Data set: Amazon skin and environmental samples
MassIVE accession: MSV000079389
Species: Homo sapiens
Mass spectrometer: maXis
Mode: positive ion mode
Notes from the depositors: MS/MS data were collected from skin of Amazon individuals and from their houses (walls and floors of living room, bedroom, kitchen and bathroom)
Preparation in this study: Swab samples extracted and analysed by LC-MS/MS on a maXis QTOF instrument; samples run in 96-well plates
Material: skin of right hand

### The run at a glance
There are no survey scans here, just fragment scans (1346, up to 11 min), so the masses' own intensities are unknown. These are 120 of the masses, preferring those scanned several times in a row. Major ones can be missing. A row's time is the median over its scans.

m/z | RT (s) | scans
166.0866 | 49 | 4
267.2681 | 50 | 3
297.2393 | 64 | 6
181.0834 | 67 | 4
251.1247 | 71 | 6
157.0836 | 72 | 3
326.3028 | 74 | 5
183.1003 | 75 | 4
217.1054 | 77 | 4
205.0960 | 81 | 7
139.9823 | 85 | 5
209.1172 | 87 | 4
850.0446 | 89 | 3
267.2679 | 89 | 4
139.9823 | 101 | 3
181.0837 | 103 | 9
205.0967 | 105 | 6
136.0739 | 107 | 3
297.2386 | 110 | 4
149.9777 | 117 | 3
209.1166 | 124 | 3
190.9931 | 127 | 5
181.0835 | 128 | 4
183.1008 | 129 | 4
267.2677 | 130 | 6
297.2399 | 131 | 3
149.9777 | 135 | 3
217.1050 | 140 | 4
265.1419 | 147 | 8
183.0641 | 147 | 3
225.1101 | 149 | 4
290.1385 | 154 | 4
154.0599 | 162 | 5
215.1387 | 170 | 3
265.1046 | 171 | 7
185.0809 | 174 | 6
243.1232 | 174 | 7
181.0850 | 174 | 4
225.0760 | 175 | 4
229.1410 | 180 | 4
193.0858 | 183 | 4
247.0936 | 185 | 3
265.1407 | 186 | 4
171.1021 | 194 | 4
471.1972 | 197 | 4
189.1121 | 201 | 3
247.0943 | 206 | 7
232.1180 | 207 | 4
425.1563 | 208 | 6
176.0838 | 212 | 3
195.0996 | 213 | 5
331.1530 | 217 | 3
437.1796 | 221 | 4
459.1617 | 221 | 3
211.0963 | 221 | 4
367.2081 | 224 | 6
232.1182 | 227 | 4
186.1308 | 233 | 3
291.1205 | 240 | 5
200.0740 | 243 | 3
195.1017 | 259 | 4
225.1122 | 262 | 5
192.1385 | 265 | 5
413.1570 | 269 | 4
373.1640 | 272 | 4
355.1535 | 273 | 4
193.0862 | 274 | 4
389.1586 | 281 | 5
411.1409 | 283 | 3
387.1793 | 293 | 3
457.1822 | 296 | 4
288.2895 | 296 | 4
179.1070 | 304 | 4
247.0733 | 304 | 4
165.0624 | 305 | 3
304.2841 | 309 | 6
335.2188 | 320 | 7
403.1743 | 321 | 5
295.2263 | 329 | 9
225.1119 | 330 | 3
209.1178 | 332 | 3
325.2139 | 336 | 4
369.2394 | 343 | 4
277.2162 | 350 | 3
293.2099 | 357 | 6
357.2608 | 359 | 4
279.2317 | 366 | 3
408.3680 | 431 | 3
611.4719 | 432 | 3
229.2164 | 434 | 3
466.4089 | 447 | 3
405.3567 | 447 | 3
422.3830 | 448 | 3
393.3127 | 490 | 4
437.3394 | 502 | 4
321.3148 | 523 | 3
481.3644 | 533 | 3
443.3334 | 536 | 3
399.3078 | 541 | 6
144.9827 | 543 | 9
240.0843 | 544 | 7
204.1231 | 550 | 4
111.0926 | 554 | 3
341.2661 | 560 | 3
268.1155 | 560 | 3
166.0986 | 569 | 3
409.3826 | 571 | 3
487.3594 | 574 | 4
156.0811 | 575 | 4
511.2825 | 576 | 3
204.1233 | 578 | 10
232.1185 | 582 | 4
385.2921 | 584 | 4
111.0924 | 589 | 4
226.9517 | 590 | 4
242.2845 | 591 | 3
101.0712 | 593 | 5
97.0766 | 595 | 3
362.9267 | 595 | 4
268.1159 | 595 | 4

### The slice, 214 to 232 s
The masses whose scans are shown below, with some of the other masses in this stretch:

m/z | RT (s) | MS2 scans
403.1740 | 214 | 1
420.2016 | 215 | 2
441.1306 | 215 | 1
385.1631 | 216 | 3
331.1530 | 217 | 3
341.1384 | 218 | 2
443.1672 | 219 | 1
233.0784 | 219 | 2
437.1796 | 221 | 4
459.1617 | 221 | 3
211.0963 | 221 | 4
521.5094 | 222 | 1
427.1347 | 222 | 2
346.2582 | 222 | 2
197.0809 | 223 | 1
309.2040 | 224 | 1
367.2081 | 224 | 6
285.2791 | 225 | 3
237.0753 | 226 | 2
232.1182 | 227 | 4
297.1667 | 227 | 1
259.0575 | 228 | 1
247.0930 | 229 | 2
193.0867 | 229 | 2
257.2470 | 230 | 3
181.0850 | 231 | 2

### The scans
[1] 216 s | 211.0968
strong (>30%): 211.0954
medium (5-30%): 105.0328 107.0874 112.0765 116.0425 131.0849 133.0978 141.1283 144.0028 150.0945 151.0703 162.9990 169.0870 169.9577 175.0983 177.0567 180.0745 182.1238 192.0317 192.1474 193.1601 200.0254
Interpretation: Tentative composition C11H15O4+.

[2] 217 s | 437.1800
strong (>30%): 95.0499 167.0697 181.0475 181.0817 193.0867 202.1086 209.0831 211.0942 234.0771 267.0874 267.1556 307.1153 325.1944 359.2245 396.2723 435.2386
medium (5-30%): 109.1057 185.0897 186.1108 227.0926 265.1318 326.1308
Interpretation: Tentative composition C22H29O9+. This scan alone may not settle the call. Much of the strong signal is not assigned to this ion.

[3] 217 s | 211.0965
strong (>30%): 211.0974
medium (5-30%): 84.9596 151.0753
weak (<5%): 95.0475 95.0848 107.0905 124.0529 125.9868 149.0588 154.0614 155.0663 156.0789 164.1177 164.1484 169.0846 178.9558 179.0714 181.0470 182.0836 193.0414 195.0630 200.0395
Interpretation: The ion is C11H15O4+.

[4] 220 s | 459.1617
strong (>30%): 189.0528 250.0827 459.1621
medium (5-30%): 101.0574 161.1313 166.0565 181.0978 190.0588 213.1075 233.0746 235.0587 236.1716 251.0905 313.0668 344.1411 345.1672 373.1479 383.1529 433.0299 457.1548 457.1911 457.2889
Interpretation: Tentative composition C22H28NaO9+. Another ion of the same compound would help confirm this.

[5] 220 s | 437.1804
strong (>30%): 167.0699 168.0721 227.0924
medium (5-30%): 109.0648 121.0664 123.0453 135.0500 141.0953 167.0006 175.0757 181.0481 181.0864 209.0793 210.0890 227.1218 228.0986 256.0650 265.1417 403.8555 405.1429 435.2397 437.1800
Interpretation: Tentative composition C22H29O9+.
Possible structures for C22H28O9 [M+H]+ (probability): COc1cc(C2OC(c3cc(OC)c(O)c(OC)c3)C(CO)C2CO)cc(OC)c1O (18%) | other (82%)
Annotated peaks: 109.0648 C7H9O+ | 167.0699 C9H11O3+ | 175.0757 C11H11O2+ | 181.0864 C10H13O3+ | 210.0890 C11H14O4+• | 227.0924 C11H15O5+ | 265.1417 C15H21O4+ | 437.1800 precursor

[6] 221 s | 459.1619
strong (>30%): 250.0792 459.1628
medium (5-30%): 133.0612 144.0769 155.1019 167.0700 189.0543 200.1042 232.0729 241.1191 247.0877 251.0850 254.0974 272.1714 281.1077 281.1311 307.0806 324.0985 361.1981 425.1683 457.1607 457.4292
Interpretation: Tentative composition C22H28NaO9+. Another ion of the same compound would help confirm this.
Annotated peaks: 167.0700 C9H11O3+ | 189.0543 C11H9O3+ | 232.0729 C13H12O4+• | 241.1191 C14H18NaO2+ | 459.1628 precursor

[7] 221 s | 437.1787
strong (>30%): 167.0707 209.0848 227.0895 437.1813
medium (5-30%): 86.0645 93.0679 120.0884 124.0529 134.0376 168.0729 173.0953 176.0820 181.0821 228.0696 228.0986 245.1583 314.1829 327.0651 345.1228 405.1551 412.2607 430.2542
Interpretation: Tentative composition C22H29O9+. This scan alone may not settle the call.

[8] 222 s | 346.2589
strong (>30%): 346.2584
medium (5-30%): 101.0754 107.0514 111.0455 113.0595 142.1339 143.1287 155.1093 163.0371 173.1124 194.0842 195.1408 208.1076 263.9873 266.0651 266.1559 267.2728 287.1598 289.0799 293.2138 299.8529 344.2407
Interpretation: Tentative composition C18H36NO5+. This scan alone may not settle the call. Much of the strong signal is not assigned to this ion.

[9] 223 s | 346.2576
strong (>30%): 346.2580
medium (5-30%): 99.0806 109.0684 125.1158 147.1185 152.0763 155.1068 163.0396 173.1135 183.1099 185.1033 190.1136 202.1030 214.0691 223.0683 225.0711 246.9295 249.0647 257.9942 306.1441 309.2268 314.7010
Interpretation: Tentative composition C18H36NO5+. This scan alone may not settle the call. Much of the strong signal is not assigned to this ion.

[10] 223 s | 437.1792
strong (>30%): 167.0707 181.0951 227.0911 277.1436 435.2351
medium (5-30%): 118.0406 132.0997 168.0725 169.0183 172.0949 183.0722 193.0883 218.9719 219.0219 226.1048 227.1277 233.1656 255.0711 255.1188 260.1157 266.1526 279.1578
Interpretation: Tentative composition C22H29O9+. This scan alone may not settle the call.

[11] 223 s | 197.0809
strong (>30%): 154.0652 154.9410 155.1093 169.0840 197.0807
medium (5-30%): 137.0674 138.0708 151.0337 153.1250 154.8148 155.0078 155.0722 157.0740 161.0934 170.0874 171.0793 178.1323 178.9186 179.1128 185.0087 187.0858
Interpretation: Likely formula C10H12O4 ([M+H]+, ion C10H13O4+). Much of the strong signal is not assigned to this ion.

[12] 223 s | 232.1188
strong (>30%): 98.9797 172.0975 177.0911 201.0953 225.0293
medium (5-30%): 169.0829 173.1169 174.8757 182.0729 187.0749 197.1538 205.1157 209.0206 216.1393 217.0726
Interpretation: Tentative composition C10H18NO5+. This scan alone may not settle the call. Much of the strong signal is not assigned to this ion.

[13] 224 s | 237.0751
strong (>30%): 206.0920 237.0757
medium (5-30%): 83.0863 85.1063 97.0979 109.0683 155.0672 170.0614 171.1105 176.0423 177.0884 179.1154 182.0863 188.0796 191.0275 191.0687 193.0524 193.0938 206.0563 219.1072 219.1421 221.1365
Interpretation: Tentative composition C12H13O5+. This scan alone may not settle the call. Much of the strong signal is not assigned to this ion.

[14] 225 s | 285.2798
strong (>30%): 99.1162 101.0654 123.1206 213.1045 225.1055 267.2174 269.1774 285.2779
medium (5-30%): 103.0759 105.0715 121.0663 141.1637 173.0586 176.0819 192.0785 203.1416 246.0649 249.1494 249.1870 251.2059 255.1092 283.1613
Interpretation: Tentative composition C18H37O2+. Much of the strong signal is not assigned to this ion.

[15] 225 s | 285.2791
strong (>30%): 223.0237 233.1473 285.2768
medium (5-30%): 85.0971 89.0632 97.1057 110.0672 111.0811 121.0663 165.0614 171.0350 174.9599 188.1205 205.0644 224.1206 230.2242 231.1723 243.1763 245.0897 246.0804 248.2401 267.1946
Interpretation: Tentative composition C18H37O2+. Much of the strong signal is not assigned to this ion.

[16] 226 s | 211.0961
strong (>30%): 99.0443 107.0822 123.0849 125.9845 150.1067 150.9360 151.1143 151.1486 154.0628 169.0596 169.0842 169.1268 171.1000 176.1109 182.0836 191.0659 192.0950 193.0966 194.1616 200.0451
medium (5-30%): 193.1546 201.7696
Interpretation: Mass differences fit C2H2O to 169.0842. Formula: undetermined. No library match.

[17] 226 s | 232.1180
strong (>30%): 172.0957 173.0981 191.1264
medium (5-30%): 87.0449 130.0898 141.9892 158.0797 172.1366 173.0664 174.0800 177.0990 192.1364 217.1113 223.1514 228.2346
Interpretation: Tentative composition C10H18NO5+. This scan alone may not settle the call. Much of the strong signal is not assigned to this ion.

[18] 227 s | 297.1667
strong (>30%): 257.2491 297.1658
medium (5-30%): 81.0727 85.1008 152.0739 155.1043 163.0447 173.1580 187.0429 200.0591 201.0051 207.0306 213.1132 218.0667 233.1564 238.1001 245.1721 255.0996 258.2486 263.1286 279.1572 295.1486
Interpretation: Mass differences fit H2O to 279.1572. Fragments with one fitting formula: 85.1008 C6H13+. Formula: undetermined. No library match.

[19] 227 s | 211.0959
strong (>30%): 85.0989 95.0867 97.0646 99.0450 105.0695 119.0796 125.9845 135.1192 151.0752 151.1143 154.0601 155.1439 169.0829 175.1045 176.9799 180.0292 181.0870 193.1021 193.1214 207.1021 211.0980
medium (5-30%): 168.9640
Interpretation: Tentative composition C11H15O4+. This scan alone may not settle the call. Much of the strong signal is not assigned to this ion.

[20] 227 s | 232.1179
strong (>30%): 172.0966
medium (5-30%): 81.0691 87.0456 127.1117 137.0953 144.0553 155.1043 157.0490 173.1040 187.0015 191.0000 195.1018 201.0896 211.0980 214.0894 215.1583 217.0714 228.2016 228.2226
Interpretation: Tentative composition C10H18NO5+.
Possible structures for C10H17NO5 [M+H]+ (probability): 2-[acetyl(2-acetyloxyethyl)amino]ethyl acetate, CC(=O)OCCN(CCOC(C)=O)C(C)=O (8%) | CC(=O)OC1C(O)C(O)C2CCC1(O)N2C (in silico) (4%) | other (88%)
Annotated peaks: 81.0691 C6H9+ | 127.1117 C8H15O+ | 137.0953 C9H13O+ (loss of CH5NO4) | 157.0490 C7H9O4+ (loss of C3H9NO) | 172.0966 C8H14NO3+ (loss of C2H4O2)

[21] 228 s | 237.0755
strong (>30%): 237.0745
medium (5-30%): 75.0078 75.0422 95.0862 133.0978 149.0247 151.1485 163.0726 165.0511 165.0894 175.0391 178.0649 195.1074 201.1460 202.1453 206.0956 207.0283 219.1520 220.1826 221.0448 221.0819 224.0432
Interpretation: Tentative composition C12H13O5+.

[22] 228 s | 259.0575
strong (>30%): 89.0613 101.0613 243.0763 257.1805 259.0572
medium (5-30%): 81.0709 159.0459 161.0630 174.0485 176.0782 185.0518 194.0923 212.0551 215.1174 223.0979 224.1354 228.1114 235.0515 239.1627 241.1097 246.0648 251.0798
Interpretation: Tentative composition C12H12NaO5+. Another ion of the same compound would help confirm this. Much of the strong signal is not assigned to this ion.

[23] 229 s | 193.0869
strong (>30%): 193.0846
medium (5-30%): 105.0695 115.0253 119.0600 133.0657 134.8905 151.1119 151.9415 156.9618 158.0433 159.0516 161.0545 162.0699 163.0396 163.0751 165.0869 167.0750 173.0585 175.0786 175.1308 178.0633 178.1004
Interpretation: Tentative composition C11H13O3+. Much of the strong signal is not assigned to this ion.

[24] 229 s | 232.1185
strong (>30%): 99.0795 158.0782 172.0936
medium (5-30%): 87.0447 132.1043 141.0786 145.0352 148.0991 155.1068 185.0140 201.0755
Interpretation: Tentative composition C10H18NO5+. This scan alone may not settle the call. Much of the strong signal is not assigned to this ion.

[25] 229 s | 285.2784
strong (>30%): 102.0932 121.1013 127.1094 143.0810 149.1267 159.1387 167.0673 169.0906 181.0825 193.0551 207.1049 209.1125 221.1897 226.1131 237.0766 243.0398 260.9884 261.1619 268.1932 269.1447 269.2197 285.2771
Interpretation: Tentative composition C18H37O2+. This scan alone may not settle the call. Much of the strong signal is not assigned to this ion.

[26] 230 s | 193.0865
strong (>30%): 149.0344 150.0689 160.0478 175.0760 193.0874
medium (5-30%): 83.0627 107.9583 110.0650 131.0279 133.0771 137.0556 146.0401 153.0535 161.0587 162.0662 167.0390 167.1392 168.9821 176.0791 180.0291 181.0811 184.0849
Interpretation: Likely formula C11H12O3 ([M+H]+, ion C11H13O3+). Much of the strong signal is not assigned to this ion.

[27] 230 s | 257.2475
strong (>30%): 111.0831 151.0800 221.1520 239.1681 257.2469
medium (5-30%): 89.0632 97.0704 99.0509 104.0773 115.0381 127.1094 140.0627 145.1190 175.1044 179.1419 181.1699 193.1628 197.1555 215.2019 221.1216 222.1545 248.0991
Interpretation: Tentative composition C16H33O2+. This scan alone may not settle the call. Much of the strong signal is not assigned to this ion.

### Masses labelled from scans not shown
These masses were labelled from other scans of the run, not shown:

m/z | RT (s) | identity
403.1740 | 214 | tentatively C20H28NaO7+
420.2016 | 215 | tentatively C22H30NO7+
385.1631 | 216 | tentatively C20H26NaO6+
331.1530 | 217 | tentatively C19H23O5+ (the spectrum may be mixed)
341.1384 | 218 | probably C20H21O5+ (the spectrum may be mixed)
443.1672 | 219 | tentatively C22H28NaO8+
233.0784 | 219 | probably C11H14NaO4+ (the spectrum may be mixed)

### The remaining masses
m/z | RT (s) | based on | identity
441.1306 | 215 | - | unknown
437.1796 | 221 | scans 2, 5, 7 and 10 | tentatively C22H29O9+ (the spectrum may be mixed)
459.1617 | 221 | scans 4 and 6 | tentatively C22H28NaO9+
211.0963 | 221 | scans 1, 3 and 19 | tentatively C11H15O4+
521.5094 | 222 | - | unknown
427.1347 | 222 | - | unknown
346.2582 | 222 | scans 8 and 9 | tentatively C18H36NO5+ (the spectrum may be mixed)
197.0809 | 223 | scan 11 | probably C10H12O4 [M+H]+ (the spectrum may be mixed)
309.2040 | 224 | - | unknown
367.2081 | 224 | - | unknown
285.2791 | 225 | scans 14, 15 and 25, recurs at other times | tentatively C18H37O2+ (the spectrum may be mixed) (perhaps background, or a peak's tail)
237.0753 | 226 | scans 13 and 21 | tentatively C12H13O5+ (the spectrum may be mixed)
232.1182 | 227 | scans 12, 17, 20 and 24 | tentatively C10H18NO5+ (the spectrum may be mixed)
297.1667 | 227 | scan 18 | unknown
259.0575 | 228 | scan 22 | tentatively C12H12NaO5+ (the spectrum may be mixed)
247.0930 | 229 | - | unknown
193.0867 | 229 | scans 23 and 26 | probably C11H12O3 [M+H]+ (the spectrum may be mixed)
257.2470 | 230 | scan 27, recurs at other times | tentatively C16H33O2+ (the spectrum may be mixed) (perhaps background, or a peak's tail)
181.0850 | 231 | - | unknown